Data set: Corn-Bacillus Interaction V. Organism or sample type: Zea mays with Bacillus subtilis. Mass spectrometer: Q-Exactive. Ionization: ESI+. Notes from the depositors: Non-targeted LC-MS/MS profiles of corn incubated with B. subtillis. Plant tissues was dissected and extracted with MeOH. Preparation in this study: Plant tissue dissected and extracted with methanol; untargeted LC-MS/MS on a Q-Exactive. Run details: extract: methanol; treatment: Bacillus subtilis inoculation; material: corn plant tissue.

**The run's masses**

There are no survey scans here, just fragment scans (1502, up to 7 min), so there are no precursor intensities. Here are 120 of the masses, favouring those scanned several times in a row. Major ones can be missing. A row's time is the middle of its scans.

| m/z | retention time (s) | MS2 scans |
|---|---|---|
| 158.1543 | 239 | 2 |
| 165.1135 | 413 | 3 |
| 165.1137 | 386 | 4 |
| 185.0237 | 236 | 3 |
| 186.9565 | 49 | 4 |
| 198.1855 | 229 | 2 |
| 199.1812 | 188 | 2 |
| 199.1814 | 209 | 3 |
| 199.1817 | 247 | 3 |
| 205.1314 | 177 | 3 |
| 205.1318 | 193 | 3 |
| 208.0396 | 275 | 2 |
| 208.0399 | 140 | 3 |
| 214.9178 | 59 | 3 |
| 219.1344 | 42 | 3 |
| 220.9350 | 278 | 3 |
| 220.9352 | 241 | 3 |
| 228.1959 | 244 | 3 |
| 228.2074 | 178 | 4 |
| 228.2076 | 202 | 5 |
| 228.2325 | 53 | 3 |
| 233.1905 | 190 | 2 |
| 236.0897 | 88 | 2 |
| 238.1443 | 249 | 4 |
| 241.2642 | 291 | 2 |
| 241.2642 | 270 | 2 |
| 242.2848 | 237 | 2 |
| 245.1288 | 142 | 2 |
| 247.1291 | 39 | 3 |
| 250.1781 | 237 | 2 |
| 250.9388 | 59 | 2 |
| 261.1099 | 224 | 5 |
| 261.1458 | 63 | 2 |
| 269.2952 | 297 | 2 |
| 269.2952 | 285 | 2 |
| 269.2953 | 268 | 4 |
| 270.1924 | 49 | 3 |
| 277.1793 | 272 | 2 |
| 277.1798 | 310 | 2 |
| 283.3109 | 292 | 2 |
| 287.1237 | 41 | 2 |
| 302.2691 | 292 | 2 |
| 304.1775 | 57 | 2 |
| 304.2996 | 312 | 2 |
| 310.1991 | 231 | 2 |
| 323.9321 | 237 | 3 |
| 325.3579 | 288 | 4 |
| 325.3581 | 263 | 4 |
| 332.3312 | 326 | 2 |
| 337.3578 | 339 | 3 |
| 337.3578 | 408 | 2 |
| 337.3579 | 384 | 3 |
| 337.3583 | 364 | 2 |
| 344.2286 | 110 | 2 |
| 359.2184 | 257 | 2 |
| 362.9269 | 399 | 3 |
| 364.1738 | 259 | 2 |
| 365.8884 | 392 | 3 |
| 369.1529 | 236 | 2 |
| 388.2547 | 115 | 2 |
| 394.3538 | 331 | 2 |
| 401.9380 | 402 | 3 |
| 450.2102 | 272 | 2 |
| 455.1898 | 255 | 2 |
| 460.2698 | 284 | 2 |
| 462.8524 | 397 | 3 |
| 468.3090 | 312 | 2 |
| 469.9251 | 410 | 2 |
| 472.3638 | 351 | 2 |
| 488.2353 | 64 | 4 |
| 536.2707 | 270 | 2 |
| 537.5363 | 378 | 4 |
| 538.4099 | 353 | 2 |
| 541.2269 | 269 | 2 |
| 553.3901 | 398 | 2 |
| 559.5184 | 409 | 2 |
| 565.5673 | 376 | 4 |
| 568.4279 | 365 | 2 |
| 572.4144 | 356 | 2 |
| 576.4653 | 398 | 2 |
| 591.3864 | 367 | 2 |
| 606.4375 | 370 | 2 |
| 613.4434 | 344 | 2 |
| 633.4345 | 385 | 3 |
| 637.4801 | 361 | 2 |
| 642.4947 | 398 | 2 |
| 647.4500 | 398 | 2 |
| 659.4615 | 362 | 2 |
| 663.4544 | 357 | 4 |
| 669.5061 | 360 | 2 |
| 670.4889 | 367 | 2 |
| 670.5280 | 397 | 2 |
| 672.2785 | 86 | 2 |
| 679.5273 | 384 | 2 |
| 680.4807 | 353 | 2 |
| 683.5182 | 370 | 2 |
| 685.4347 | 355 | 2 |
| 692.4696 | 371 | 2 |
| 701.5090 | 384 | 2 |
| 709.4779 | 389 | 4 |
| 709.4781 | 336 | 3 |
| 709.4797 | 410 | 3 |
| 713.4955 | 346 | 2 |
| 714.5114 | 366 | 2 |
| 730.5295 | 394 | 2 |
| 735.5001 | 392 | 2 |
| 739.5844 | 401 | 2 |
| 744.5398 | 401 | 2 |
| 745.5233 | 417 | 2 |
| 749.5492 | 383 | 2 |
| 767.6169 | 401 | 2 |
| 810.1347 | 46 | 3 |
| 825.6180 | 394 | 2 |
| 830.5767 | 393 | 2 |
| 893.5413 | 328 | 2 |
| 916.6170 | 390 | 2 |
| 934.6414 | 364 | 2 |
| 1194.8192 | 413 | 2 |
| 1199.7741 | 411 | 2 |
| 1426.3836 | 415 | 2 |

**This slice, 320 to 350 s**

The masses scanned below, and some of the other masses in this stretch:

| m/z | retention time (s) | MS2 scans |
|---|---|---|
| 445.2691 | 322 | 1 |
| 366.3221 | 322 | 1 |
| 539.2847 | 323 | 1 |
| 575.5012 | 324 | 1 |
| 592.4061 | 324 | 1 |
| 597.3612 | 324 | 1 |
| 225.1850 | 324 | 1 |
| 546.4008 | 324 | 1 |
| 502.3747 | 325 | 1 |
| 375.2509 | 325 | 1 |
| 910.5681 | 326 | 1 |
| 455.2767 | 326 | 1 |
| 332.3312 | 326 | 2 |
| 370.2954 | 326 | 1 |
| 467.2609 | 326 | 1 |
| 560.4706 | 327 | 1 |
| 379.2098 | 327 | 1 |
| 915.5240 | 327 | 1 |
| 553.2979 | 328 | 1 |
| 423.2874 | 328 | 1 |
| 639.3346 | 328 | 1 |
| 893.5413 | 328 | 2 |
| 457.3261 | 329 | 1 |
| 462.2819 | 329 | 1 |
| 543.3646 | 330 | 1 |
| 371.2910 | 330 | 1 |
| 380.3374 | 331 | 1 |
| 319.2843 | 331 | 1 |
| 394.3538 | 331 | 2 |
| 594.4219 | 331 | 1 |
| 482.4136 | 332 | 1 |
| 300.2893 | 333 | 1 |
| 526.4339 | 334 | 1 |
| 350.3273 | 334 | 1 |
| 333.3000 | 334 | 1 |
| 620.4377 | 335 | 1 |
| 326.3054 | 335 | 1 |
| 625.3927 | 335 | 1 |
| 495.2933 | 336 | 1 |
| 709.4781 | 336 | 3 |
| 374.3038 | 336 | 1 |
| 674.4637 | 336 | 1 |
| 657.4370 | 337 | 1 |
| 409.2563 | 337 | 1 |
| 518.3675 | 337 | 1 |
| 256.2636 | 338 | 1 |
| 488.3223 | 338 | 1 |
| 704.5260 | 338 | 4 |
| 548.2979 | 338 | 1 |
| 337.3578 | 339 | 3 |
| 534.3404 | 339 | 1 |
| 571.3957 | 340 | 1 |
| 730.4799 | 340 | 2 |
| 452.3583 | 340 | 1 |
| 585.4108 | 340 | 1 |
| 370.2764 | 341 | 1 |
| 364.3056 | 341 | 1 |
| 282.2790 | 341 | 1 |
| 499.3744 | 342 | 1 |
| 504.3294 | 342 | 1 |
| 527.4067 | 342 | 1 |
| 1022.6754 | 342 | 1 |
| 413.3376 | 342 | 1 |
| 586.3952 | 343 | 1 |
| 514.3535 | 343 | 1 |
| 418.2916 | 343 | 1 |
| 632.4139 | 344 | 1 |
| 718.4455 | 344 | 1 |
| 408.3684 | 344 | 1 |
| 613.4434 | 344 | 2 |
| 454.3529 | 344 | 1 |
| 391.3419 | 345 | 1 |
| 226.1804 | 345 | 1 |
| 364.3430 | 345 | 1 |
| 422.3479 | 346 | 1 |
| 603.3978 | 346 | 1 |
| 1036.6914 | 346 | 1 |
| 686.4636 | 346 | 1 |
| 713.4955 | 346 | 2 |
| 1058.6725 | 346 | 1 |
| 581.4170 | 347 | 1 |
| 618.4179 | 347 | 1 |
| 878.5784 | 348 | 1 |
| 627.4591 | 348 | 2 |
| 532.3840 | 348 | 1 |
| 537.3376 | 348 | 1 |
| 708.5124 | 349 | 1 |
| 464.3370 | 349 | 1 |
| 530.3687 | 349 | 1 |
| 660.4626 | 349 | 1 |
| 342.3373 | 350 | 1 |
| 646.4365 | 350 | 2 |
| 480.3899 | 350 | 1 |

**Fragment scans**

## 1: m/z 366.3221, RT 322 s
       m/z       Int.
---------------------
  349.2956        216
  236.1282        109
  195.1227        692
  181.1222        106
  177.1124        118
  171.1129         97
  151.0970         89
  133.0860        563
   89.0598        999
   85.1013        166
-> Ion C19H44NO5+, likely [M+NH4]+ of C19H40O5; structure open. (p = 0.98).
Peak assignments:
- 349.2956 C19H41O5+ (NH3 lost)
- 195.1227 C8H19O5+ (C11H25N lost)
- 181.1222 C11H17O2+
- 151.0970 C6H15O4+
- 85.1013 C6H13+
Structure candidates for C19H40O5 [M+NH4]+, most likely first:
- 2-[2-[2-(2-undecoxyethoxy)ethoxy]ethoxy]ethanol, CCCCCCCCCCCOCCOCCOCCOCCO, p=0.49
- not listed, p=0.51

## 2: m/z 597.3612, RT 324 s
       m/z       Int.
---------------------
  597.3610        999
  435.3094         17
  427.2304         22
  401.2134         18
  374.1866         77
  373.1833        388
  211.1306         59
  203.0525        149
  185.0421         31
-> Ion C30H54NaO10+, likely [M+Na]+ of C30H54O10; structure open. (p = 0.96).
Peak assignments:
- 597.3610 C30H54NaO10+ precursor
- 435.3094 C24H44NaO5+ (C6H10O5 lost)
- 427.2304 C20H36NaO8+ (C10H18O2 lost)
- 401.2134 C18H34NaO8+ (C12H20O2 lost)
- 373.1833 C16H30NaO8+
- 211.1306 C10H20NaO3+
- 203.0525 C6H12NaO6+
- 185.0421 C6H10NaO5+
Structure candidates for C30H54O10 [M+Na]+, most likely first:
- CCCCCCCCCCCC(=CC(=O)O)OC(=O)CC(CCCCCCC)OC1OC(CO)C(O)C(O)C1O (in silico), p=0.14
- not listed, p=0.86

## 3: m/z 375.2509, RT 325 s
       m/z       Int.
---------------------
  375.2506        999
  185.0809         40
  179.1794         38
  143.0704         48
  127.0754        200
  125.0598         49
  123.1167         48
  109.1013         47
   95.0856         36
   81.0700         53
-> Composition C21H36NaO4+; not identified further. Another ion of the same compound would help confirm this. (p = 0.94).
Peak assignments:
- 375.2506 C21H36NaO4+ precursor
- 185.0809 C9H13O4+ (C12H23Na lost)
- 179.1794 C13H23+ (C8H13NaO4 lost)
- 143.0704 C7H11O3+
- 127.0754 C7H11O2+
- 125.0598 C7H9O2+
- 123.1167 C9H15+
- 109.1013 C8H13+
- 95.0856 C7H11+
- 81.0700 C6H9+

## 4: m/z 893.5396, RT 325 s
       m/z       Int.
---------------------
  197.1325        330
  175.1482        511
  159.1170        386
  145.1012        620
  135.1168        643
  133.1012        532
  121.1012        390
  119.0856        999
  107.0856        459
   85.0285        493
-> Best ion formula, uncertain: C52H77O12+. (p = 0.70).
Peak assignments:
- 197.1325 C15H17+
- 175.1482 C13H19+
- 159.1170 C12H15+
- 145.1012 C11H13+
- 135.1168 C10H15+
- 133.1012 C10H13+
- 121.1012 C9H13+
- 119.0856 C9H11+
- 107.0856 C8H11+
- 85.0285 C4H5O2+

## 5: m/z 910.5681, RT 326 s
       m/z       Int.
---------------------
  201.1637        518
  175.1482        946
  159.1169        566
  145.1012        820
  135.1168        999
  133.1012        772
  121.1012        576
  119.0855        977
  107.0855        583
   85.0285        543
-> Ion C52H80NO12+, likely [M+NH4]+ of C52H76O12; structure open. (p = 0.90). Likely class: Prenol lipids.
Peak assignments:
- 201.1637 C15H21+
- 175.1482 C13H19+
- 159.1169 C12H15+
- 145.1012 C11H13+
- 135.1168 C10H15+
- 133.1012 C10H13+
- 121.1012 C9H13+
- 119.0855 C9H11+
- 107.0855 C8H11+
- 85.0285 C4H5O2+

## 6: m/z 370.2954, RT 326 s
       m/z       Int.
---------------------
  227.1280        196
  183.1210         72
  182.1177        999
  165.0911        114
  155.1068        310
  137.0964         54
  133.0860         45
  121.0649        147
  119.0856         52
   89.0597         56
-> Composition C21H40NO4+; not identified further. (p = 0.98).
Peak assignments:
- 227.1280 C12H19O4+ (C9H21N lost)
- 182.1177 C10H16NO2+ (C11H24O2 lost)
- 165.0911 C10H13O2+
- 155.1068 C9H15O2+
- 137.0964 C9H13O+
- 121.0649 C8H9O+
- 119.0856 C9H11+

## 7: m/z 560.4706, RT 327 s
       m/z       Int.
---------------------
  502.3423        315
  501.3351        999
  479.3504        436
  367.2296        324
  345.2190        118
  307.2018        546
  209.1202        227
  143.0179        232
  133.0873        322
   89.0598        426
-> Best ion formula, uncertain: C32H66NO4S+. A better scan would help confirm this. Much of the strong signal is not assigned to this ion.

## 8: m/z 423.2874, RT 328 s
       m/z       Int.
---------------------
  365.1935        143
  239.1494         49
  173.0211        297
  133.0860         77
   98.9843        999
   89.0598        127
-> Ion C21H44O6P+, likely [M+H]+ of C21H43O6P; structure open. (p = 0.96).
Peak assignments:
- 173.0211 C3H10O6P+
- 98.9843 H4O4P+

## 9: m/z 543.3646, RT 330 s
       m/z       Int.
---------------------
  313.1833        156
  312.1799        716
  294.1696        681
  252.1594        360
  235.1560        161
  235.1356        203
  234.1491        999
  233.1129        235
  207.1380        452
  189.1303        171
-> Best ion formula, uncertain: C28H51N2O8+. (p = 0.81).
Peak assignments:
- 312.1799 C16H26NO5+
- 294.1696 C16H24NO4+
- 252.1594 C14H22NO3+
- 235.1560 C14H21NO2+•
- 235.1356 C17H17N+•
- 234.1491 C14H20NO2+
- 233.1129 C9H17N2O5+
- 207.1380 C13H19O2+

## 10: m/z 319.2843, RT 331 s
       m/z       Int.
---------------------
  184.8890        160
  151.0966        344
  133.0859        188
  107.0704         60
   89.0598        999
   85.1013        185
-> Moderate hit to Triethylene Glycol Monododecyl Ether, C(CCCCCCCCCCC)OCCOCCOCCO; C18H38O4 as [M+H]+. The formula is firmer than the structure. Chain, branch and double-bond positions are not determined.
Peak assignments:
- 151.0966 C6H15O4+ (C12H24 lost)
- 107.0704 C4H11O3+
- 85.1013 C6H13+

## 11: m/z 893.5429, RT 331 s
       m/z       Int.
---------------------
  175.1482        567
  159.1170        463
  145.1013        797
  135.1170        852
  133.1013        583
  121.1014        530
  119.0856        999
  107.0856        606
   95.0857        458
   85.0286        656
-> Comes out with scan 5, and the two masses fit one molecule, C52H76O12, as [M+NH4]+ there and [M+H]+ here. The ion is then C52H77O12+.
Peak assignments:
- 175.1482 C13H19+
- 159.1170 C12H15+
- 145.1013 C11H13+
- 135.1170 C10H15+
- 133.1013 C10H13+
- 121.1014 C9H13+
- 119.0856 C9H11+
- 107.0856 C8H11+
- 95.0857 C7H11+
- 85.0286 C4H5O2+

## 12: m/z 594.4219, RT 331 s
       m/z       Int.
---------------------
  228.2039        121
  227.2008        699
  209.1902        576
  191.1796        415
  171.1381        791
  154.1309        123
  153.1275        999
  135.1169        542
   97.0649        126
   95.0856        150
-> Ion C30H60NO10+, likely [M+NH4]+ of C30H56O10; structure open. (p = 1.00).
Peak assignments:
- 227.2008 C14H27O2+
- 209.1902 C14H25O+
- 191.1796 C14H23+
- 171.1381 C10H19O2+
- 153.1275 C10H17O+
- 135.1169 C10H15+
- 97.0649 C6H9O+
- 95.0856 C7H11+
Structure candidates for C30H56O10 [M+NH4]+, most likely first:
- CCCCCCCCCCCC(CC(=O)OC(CCCCCCC)CC(=O)O)OC1OC(CO)C(O)C(O)C1O, p=0.14
- CCCCCCCCCCCC(CC(=O)O)OC(=O)CC(CCCCCCC)OC1OC(CO)C(O)C(O)C1O (in silico), p=0.06
- CCCCCCCCCCCC(O)CC(=O)OC(CCCCCCC)CC(=O)OC1OC(CO)C(O)C(O)C1O, p=0.04
- not listed, p=0.76

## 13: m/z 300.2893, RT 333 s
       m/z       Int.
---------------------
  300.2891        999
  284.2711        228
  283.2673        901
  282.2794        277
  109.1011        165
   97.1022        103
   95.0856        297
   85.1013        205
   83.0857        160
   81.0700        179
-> Composition C18H38NO2+; not identified further. (p = 1.00).
Peak assignments:
- 300.2891 C18H38NO2+ precursor
- 282.2794 C18H36NO+ (H2O lost)
- 109.1011 C8H13+
- 97.1022 C7H13+
- 95.0856 C7H11+
- 85.1013 C6H13+
- 83.0857 C6H11+
- 81.0700 C6H9+

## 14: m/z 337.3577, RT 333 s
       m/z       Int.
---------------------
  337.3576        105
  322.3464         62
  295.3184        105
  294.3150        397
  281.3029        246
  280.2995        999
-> Composition C22H45N2+; not identified further. (p = 0.98).
Peak assignments:
- 337.3576 C22H45N2+ precursor
- 294.3150 C20H40N+ (C2H5N lost)
- 280.2995 C19H38N+ (C3H7N lost)

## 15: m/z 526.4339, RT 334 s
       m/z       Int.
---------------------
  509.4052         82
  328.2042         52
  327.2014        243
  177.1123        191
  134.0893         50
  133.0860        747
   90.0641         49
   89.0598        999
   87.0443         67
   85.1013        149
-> Ion C27H60NO8+, likely [M+NH4]+ of C27H56O8; structure open. (p = 0.97).
Peak assignments:
- 509.4052 C27H57O8+ (NH3 lost)
- 327.2014 C14H31O8+ (C13H29N lost)
- 87.0443 C4H7O2+
- 85.1013 C6H13+
Structure candidates for C27H56O8 [M+NH4]+, most likely first:
- CCCCCCCCCCCCCOCCOCCOCCOCCOCCOCCOCCO, p=0.19
- CCCCCCCCCCCC(C)OCCOCCOCCOCCOCCOCCOCCO (in silico), p=0.10
- not listed, p=0.71

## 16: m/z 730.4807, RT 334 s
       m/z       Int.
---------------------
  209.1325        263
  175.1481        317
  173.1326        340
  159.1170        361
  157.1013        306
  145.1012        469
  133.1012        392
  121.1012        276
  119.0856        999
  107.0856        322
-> Fragments with one fitting formula: 173.1326 C13H17+, 159.1170 C12H15+, 157.1013 C12H13+, 145.1012 C11H13+, 133.1012 C10H13+, 121.1012 C9H13+, 119.0856 C9H11+, 107.0856 C8H11+. Tentative formulas, best first: C42H69NO7P+ 0.34. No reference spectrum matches.

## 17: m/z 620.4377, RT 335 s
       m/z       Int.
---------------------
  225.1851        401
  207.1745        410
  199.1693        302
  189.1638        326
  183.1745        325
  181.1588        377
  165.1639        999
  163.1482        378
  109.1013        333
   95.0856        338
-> Ion C32H62NO10+, likely [M+NH4]+ of C32H58O10; structure open. Another ion of the same compound would help confirm this. (p = 0.84).
Peak assignments:
- 225.1851 C14H25O2+
- 207.1745 C14H23O+
- 199.1693 C12H23O2+
- 189.1638 C14H21+
- 183.1745 C12H23O+
- 181.1588 C12H21O+
- 165.1639 C12H21+
- 163.1482 C12H19+
- 109.1013 C8H13+
- 95.0856 C7H11+

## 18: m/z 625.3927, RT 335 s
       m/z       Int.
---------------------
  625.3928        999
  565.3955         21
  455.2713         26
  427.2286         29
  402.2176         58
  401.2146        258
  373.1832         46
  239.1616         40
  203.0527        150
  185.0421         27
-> Comes out with scan 17, and the two masses fit one molecule, C32H58O10, as [M+NH4]+ there and [M+Na]+ here. That would make the ion C32H58NaO10+.
Peak assignments:
- 625.3928 C32H58NaO10+ precursor
- 565.3955 C29H57O10+ (C3HNa lost)
- 427.2286 C20H36NaO8+ (C12H22O2 lost)
- 401.2146 C18H34NaO8+
- 373.1832 C16H30NaO8+
- 239.1616 C12H24NaO3+
- 203.0527 C6H12NaO6+
- 185.0421 C6H10NaO5+

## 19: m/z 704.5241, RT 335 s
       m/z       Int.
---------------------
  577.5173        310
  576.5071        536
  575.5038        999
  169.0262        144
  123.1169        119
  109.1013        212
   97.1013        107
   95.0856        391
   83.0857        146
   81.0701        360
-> Ion C38H75NO8P+, likely [M+NH4]+ of C38H71O8P; structure open. (p = 0.97).
Peak assignments:
- 577.5173 C37H69O4+ (CH6NO4P lost)
- 575.5038 C37H67O4+
- 169.0262 C4H10O5P+
- 123.1169 C9H15+
- 109.1013 C8H13+
- 97.1013 C7H13+
- 95.0856 C7H11+
- 83.0857 C6H11+
- 81.0701 C6H9+

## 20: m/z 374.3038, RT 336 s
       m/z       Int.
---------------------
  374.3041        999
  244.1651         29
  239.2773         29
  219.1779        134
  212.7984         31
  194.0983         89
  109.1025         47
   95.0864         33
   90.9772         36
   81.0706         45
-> Best ion formula, uncertain: C24H40NO2+. A better scan would help confirm this.

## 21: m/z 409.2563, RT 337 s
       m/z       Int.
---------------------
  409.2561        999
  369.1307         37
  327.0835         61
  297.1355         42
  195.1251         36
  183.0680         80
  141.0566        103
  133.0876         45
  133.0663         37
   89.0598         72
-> Fragments with one fitting formula: 89.0598 C4H9O2+. Often a marker: 89.0598 (polyethylene glycol unit); isomers are possible. No confident formula. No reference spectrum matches.

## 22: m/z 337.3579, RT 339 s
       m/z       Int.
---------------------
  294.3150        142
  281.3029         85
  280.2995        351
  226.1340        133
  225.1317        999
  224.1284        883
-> Best ion formula, uncertain: C22H45N2+.

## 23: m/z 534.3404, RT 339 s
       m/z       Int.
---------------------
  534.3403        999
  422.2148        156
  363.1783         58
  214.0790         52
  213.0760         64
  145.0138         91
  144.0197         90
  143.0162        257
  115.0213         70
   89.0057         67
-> Best ion formula, uncertain: C28H49NNaO7+. Another ion of the same compound would help confirm this.

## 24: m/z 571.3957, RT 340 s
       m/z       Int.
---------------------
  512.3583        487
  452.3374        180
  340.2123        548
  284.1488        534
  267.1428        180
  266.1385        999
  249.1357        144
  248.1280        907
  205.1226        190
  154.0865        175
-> Best ion formula, uncertain: C30H55N2O8+. A better scan would help confirm this. (p = 0.77).
Peak assignments:
- 512.3583 C28H50NO7+ (C2H5NO lost)
- 452.3374 C26H46NO5+ (C4H9NO3 lost)
- 340.2123 C18H30NO5+
- 284.1488 C14H22NO5+
- 266.1385 C14H20NO4+
- 249.1357 C14H19NO3+•
- 248.1280 C14H18NO3+
- 205.1226 C13H17O2+
- 154.0865 C8H12NO2+

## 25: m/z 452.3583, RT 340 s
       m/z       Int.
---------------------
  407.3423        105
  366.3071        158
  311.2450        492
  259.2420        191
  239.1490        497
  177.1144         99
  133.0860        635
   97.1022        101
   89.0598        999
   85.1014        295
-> Fragments with one fitting formula: 133.0860 C6H13O3+, 89.0598 C4H9O2+, 85.1014 C6H13+. Often a marker: 133.0860 (polyethylene glycol unit), 89.0598 (polyethylene glycol unit); isomers are possible. Tentative formulas, best first: C23H50NO7+ 0.41. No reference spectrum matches.

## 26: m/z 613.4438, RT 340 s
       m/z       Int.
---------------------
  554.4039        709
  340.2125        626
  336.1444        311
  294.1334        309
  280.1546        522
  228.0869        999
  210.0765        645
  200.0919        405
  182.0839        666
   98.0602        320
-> Best ion formula, uncertain: C36H62NaO6+. Another ion of the same compound would help confirm this. Much of the strong signal is not assigned to this ion.

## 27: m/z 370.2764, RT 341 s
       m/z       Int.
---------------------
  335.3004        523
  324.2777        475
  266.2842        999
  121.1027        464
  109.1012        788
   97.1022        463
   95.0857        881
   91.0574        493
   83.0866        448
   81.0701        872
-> Fragments with one fitting formula: 109.1012 C8H13+, 95.0857 C7H11+, 81.0701 C6H9+. No confident formula. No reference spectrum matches.

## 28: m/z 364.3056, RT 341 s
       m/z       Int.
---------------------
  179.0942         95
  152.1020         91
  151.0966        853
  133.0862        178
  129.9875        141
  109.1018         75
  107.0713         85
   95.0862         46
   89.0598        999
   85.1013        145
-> Tentatively 2-[2-(2-dodecoxyethoxy)ethoxy]ethyl formate, CCCCCCCCCCCCOCCOCCOCCOC=O or a related isomer (C19H38O5, [M+NH4]+). (p = 0.60).
Peak assignments:
- 151.0966 C6H15O4+
- 109.1018 C8H13+
- 95.0862 C7H11+
- 85.1013 C6H13+

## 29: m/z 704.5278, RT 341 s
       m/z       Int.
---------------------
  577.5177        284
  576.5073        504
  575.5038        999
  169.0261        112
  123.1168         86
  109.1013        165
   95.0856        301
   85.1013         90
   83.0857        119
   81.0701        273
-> Ion C38H75NO8P+, likely [M+NH4]+ of C38H71O8P; structure open. (p = 0.97). Likely class: Glycerophospholipids.
Peak assignments:
- 577.5177 C37H69O4+ (CH6NO4P lost)
- 575.5038 C37H67O4+
- 169.0261 C4H10O5P+
- 123.1168 C9H15+
- 109.1013 C8H13+
- 95.0856 C7H11+
- 85.1013 C6H13+
- 83.0857 C6H11+
- 81.0701 C6H9+

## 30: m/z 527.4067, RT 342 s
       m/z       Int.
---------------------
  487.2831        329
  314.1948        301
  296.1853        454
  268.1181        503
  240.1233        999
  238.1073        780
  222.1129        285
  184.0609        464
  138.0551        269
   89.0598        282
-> Fragments with one fitting formula: 138.0551 C7H8NO2+, 89.0598 C4H9O2+. Often a marker: 89.0598 (polyethylene glycol unit); isomers are possible. Tentative formulas, best first: C29H55N2O6+ 0.19. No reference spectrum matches.

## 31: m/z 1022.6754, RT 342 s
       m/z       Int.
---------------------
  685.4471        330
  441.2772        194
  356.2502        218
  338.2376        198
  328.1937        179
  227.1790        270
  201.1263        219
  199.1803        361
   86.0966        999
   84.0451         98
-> Ion C52H92N7O13+, likely [M+H]+ of C52H91N7O13; structure open. (p = 0.95). Likely class: Peptidomimetics.
Peak assignments:
- 356.2502 C13H34N5O6+
- 328.1937 C9H26N7O6+
- 227.1790 C17H23+
- 201.1263 C12H15N3+•
- 199.1803 C11H23N2O+
- 86.0966 C5H12N+
- 84.0451 C4H6NO+

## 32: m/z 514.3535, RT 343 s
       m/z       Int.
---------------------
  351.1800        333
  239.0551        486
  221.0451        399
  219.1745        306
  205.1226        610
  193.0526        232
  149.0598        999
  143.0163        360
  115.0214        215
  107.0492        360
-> Composition C31H48NO5+; not identified further. A better scan would help confirm this. (p = 0.93).
Peak assignments:
- 221.0451 C11H9O5+
- 219.1745 C15H23O+
- 205.1226 C13H17O2+
- 193.0526 C13H7NO+•
- 149.0598 C9H9O2+
- 107.0492 C7H7O+

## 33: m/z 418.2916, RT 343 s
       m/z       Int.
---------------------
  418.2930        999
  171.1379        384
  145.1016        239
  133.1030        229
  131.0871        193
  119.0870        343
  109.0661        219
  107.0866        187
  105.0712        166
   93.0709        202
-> Best ion formula, uncertain: C23H41NNaO4+. Another ion of the same compound would help confirm this.

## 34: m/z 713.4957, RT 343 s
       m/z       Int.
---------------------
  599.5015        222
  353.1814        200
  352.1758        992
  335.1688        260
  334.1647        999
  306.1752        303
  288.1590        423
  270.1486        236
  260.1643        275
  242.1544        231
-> No confident formula. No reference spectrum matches.

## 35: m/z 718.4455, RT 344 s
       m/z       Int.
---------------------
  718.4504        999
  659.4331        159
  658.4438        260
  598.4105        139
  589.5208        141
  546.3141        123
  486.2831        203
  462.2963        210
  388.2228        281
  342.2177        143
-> No confident formula. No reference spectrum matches.

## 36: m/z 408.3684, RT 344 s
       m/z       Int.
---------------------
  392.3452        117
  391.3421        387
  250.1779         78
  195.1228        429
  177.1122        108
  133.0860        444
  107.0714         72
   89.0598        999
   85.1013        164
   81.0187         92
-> Tentatively 2-[2-[2-(2-tetradecoxyethoxy)ethoxy]ethoxy]ethanol, CCCCCCCCCCCCCCOCCOCCOCCOCCO or a related isomer (C22H46O5, [M+NH4]+). (p = 0.69).
Peak assignments:
- 391.3421 C22H47O5+ (NH3 lost)
- 195.1228 C8H19O5+
- 85.1013 C6H13+

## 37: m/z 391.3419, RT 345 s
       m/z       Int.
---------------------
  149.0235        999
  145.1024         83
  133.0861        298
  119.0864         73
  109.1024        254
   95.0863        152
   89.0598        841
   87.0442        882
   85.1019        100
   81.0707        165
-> Elutes with scan 36, and the two masses fit one molecule, C22H46O5, as [M+NH4]+ there and [M+H]+ here. That would make the ion C22H47O5+.
Peak assignments:
- 119.0864 C9H11+
- 95.0863 C7H11+
- 87.0442 C4H7O2+
- 85.1019 C6H13+
- 81.0707 C6H9+
Structure candidates for C22H46O5 [M+H]+, most likely first:
- 2-[2-[2-(2-tetradecoxyethoxy)ethoxy]ethoxy]ethanol, CCCCCCCCCCCCCCOCCOCCOCCOCCO, p=0.27
- not listed, p=0.73

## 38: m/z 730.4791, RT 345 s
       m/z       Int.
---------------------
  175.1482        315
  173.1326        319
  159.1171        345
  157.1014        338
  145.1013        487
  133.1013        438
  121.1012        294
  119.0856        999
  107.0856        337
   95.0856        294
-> Fragments with one fitting formula: 173.1326 C13H17+, 159.1171 C12H15+, 157.1014 C12H13+, 145.1013 C11H13+, 133.1013 C10H13+, 121.1012 C9H13+, 119.0856 C9H11+, 107.0856 C8H11+, 95.0856 C7H11+. No confident formula. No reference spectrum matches.

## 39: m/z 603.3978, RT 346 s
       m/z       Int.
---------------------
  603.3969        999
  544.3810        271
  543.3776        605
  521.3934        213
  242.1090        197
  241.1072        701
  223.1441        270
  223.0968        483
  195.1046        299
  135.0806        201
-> Precursor loses C2H4O2 to 543.3776. Fragments with one fitting formula: 135.0806 C9H11O+. No confident formula. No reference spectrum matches.

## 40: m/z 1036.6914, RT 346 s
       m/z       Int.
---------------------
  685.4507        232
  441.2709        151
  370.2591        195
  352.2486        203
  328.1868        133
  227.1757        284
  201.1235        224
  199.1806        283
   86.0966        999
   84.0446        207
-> Ion C53H94N7O13+, likely [M+H]+ of C53H93N7O13; structure open. (p = 0.98).
Peak assignments:
- 227.1757 C12H23N2O2+
- 201.1235 C9H17N2O3+
- 199.1806 C11H23N2O+
- 86.0966 C5H12N+
- 84.0446 C4H6NO+
Structure candidates for C53H93N7O13 [M+H]+, most likely first:
- CCCCCCCCCCCCC1CC(=O)NC(CCC(=O)O)C(=O)NC(CC(C)C)C(=O)NC(CC(C)C)C(=O)NC(C(C)C)C(=O)NC(CC(=O)O)C(=O)NC(CC(C)C)C(=O)NC(CC(C)C)C(=O)O1, p=0.07
- Surfactin C, CC(C)CCCCCCCCCC1CC(O)=NC(CCC(=O)O)C(O)=NC(CC(C)C)C(O)=NC(CC(C)C)C(O)=NC(C(C)C)C(O)=NC(CC(=O)O)C(O)=NC(CC(C)C)C(O)=NC(CC(C)C)C(=O)O1, p=0.06
- CC(C)CCCCCCCCCCC1OC(=O)C(CC(C)C)NC(=O)C(CC(C)C)NC(=O)C(CC(=O)O)NC(=O)C(C(C)C)NC(=O)C(CC(C)C)NC(=O)C(CC(C)C)NC(=O)C(CCC(=O)O)NC1=O, p=0.04
- not listed, p=0.83

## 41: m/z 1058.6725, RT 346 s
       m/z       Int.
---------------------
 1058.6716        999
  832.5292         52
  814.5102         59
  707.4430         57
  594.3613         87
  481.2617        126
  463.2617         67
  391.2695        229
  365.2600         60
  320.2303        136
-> Appears at about the same time as scan 40, and together they fit one molecule, C53H93N7O13, as [M+H]+ there and [M+Na]+ here. Tentatively CC(C)CCCCCCCCCCC1OC(=O)C(CC(C)C)NC(=O)C(CC(C)C)NC(=O)C(CC(=O)O)NC(=O)C(C(C)C)NC(=O)C(CC(C)C)NC(=O)C(CC(C)C)NC(=O)C(CCC(=O)O)NC1=O or a related isomer (C53H93N7O13, [M+Na]+). (p = 0.51).
Peak assignments:
- 1058.6716 C53H93N7NaO13+ precursor
- 365.2600 C24H33N2O+
Structure candidates for C53H93N7O13 [M+Na]+, most likely first:
- CC(C)CCCCCCCCCCC1OC(=O)C(CC(C)C)NC(=O)C(CC(C)C)NC(=O)C(CC(=O)O)NC(=O)C(C(C)C)NC(=O)C(CC(C)C)NC(=O)C(CC(C)C)NC(=O)C(CCC(=O)O)NC1=O, p=0.19
- CCC(C)CCCCCCCCC1CC(=O)NC(CCC(=O)O)C(=O)NC(CC(C)C)C(=O)NC(CC(C)C)C(=O)NC(C(C)C)C(=O)NC(CC(=O)O)C(=O)NC(CC(C)C)C(=O)NC(C(C)CC)C(=O)O1, p=0.04
- CCCCCCCCCCCCC1CC(=O)NC(CCC(=O)O)C(=O)NC(CC(C)C)C(=O)NC(CC(C)C)C(=O)NC(C(C)C)C(=O)NC(CC(=O)O)C(=O)NC(CC(C)C)C(=O)NC(CC(C)C)C(=O)O1, p=0.04
- not listed, p=0.73

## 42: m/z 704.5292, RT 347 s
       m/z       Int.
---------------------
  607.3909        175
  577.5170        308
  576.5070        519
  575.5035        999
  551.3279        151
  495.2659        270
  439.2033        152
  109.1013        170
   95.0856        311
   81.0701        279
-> Fragments with one fitting formula: 109.1013 C8H13+, 95.0856 C7H11+, 81.0701 C6H9+. No confident formula. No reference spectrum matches.

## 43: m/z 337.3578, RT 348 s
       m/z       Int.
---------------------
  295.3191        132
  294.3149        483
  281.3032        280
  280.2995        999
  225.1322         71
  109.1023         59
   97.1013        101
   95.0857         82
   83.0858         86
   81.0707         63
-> Tentative formulas, best first: C22H45N2+ 0.59. Under C22H45N2+: fragments: 294.3149 C20H40N+, 280.2995 C19H38N+, 97.1013 C7H13+, 95.0857 C7H11+, 83.0858 C6H11+, 81.0707 C6H9+. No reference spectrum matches.

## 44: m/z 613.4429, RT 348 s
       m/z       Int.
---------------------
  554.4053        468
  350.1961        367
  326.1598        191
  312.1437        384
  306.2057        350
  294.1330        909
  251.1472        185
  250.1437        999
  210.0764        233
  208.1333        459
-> Tentative formulas, best first: C33H61N2O8+ 0.30. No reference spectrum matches.

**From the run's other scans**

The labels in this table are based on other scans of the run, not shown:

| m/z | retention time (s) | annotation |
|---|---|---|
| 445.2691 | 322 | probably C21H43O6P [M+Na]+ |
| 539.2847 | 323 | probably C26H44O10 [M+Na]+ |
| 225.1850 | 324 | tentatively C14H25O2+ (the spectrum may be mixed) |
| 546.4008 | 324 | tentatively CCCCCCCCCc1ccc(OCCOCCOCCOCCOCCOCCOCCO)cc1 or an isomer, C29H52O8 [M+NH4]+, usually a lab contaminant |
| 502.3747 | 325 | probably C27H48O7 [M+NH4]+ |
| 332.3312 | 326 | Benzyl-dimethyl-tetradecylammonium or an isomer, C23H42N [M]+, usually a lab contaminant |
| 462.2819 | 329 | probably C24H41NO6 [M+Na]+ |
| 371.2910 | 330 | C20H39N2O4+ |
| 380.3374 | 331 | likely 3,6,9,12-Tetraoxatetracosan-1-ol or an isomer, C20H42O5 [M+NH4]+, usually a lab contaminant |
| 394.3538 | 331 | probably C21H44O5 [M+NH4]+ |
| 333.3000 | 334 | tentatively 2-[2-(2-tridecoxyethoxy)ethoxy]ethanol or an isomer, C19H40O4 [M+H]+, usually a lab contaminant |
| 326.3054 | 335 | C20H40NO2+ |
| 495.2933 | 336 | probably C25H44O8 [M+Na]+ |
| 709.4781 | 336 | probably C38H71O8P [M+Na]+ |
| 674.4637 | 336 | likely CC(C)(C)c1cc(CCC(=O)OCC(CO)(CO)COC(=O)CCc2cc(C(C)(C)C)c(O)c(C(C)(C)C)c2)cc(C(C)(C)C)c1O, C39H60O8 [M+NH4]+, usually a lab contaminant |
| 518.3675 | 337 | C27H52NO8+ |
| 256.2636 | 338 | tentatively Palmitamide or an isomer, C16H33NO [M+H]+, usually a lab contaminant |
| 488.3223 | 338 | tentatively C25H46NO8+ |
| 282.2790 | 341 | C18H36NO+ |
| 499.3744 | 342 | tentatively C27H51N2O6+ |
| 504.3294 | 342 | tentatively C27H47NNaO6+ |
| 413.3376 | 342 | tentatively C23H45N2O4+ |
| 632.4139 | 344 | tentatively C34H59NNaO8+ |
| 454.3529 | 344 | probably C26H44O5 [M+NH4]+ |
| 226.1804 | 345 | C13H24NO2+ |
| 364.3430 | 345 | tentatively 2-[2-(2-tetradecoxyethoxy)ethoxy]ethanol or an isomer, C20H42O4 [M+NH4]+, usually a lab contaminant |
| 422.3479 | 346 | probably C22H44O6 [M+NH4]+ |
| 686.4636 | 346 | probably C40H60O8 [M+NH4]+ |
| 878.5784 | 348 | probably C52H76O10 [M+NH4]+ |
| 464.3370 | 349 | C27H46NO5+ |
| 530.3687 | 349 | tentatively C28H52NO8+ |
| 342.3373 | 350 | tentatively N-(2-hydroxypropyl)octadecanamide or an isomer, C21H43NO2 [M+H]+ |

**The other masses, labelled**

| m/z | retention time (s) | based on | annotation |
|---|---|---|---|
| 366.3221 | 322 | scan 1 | probably C19H40O5 [M+NH4]+ |
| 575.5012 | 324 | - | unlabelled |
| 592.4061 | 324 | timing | probably [M+NH4]+ of the molecule that gives 597.3612 (C30H54O10) |
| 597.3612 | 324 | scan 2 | probably C30H54O10 [M+Na]+ |
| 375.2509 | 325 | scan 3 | probably C21H36NaO4+ |
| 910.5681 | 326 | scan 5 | probably C52H76O12 [M+NH4]+ |
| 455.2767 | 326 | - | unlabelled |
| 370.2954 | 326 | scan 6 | C21H40NO4+ |
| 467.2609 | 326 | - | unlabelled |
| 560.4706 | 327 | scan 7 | tentatively C32H66NO4S+ (the spectrum may be mixed) |
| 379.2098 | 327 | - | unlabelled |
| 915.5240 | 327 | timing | probably [M+Na]+ of the molecule that gives 910.5681 (C52H76O12) |
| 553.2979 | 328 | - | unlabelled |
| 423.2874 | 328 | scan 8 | probably C21H43O6P [M+H]+ |
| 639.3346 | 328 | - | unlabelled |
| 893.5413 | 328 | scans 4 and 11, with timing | probably [M+H]+ of the molecule that gives 910.5681 (C52H76O12) |
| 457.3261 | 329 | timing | probably [M+NH4]+ of the molecule that gives 462.2819 (C24H41NO6) |
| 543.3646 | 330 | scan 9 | tentatively C28H51N2O8+ |
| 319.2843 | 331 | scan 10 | tentatively Triethylene Glycol Monododecyl Ether or an isomer, C18H38O4 [M+H]+, usually a lab contaminant |
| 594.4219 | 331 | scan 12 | probably C30H56O10 [M+NH4]+ |
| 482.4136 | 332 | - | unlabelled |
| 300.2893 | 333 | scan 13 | C18H38NO2+ |
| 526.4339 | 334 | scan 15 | probably C27H56O8 [M+NH4]+ |
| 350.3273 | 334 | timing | probably [M+NH4]+ of the molecule that gives 333.3000 (tentatively 2-[2-(2-tridecoxyethoxy)ethoxy]ethanol or an isomer), usually a lab contaminant |
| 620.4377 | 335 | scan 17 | probably C32H58O10 [M+NH4]+ |
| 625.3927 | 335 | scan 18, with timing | probably [M+Na]+ of the molecule that gives 620.4377 (C32H58O10) |
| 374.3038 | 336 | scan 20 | tentatively C24H40NO2+ |
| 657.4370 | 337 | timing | probably [M+H]+ of the molecule that gives 674.4637 (C39H60O8), usually a lab contaminant |
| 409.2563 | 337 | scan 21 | unlabelled |
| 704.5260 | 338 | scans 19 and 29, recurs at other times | probably C38H71O8P [M+NH4]+ (perhaps background, or a peak's tail) |
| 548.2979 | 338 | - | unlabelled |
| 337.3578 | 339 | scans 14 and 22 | C22H45N2+ |
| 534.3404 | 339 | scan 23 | tentatively C28H49NNaO7+ |
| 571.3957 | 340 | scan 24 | tentatively C30H55N2O8+ |
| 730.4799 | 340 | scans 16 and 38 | unlabelled |
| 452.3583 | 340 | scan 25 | unlabelled |
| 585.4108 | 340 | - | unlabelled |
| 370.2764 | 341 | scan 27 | unlabelled |
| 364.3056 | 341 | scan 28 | tentatively 2-[2-(2-dodecoxyethoxy)ethoxy]ethyl formate or an isomer, C19H38O5 [M+NH4]+, usually a lab contaminant |
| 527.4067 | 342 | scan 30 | unlabelled |
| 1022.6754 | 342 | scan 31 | probably C52H91N7O13 [M+H]+ |
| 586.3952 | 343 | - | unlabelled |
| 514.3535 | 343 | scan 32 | probably C31H48NO5+ |
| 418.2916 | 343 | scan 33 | tentatively C23H41NNaO4+ |
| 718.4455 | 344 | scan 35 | unlabelled |
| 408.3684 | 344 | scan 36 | tentatively 2-[2-[2-(2-tetradecoxyethoxy)ethoxy]ethoxy]ethanol or an isomer, C22H46O5 [M+NH4]+, usually a lab contaminant |
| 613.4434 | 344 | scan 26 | tentatively C36H62NaO6+ (the spectrum may be mixed) |
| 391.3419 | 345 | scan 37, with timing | probably [M+H]+ of the molecule that gives 408.3684 (C22H46O5), usually a lab contaminant |
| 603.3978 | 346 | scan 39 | unlabelled |
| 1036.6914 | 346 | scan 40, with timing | probably [M+H]+ of the molecule that gives 1058.6725 (C53H93N7O13) |
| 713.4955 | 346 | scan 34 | unlabelled |
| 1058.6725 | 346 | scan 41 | tentatively CC(C)CCCCCCCCCCC1OC(=O)C(CC(C)C)NC(=O)C(CC(C)C)NC(=O)C(CC(=O)O)NC(=O)C(C(C)C)NC(=O)C(CC(C)C)NC(=O)C(CC(C)C)NC(=O)C(CCC(=O)O)NC1=O or an isomer, C53H93N7O13 [M+Na]+ |
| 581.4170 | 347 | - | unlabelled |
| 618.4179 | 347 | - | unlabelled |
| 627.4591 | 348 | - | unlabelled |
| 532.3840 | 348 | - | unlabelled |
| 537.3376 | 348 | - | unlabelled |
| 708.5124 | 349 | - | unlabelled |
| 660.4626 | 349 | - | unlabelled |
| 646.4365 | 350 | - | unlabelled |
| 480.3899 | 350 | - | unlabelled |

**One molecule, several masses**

- At 324 s, 2 masses probably come from one molecule, C30H54O10: 597.3612 [M+Na]+ and 592.4061 [M+NH4]+.
- At 326 s, 3 masses probably come from one molecule, C52H76O12: 910.5681 [M+NH4]+, 893.5413 [M+H]+ and 915.5240 [M+Na]+.
- At 329 s, 2 masses probably come from one molecule, C24H41NO6: 462.2819 [M+Na]+ and 457.3261 [M+NH4]+.
- At 334 s, 2 masses probably come from one molecule, tentatively 2-[2-(2-tridecoxyethoxy)ethoxy]ethanol or an isomer (C19H40O4), usually a lab contaminant: 333.3000 [M+H]+ and 350.3273 [M+NH4]+.
- At 335 s, 2 masses probably come from one molecule, C32H58O10: 620.4377 [M+NH4]+ and 625.3927 [M+Na]+.
- At 336 s, 2 masses probably come from one molecule, likely CC(C)(C)c1cc(CCC(=O)OCC(CO)(CO)COC(=O)CCc2cc(C(C)(C)C)c(O)c(C(C)(C)C)c2)cc(C(C)(C)C)c1O (C39H60O8), usually a lab contaminant: 674.4637 [M+NH4]+ and 657.4370 [M+H]+.
- At 344 s, 2 masses probably come from one molecule, tentatively 2-[2-[2-(2-tetradecoxyethoxy)ethoxy]ethoxy]ethanol or an isomer (C22H46O5), usually a lab contaminant: 408.3684 [M+NH4]+ and 391.3419 [M+H]+.
- At 346 s, 2 masses probably come from one molecule, tentatively CC(C)CCCCCCCCCCC1OC(=O)C(CC(C)C)NC(=O)C(CC(C)C)NC(=O)C(CC(=O)O)NC(=O)C(C(C)C)NC(=O)C(CC(C)C)NC(=O)C(CC(C)C)NC(=O)C(CCC(=O)O)NC1=O or an isomer (C53H93N7O13): 1058.6725 [M+Na]+ and 1036.6914 [M+H]+.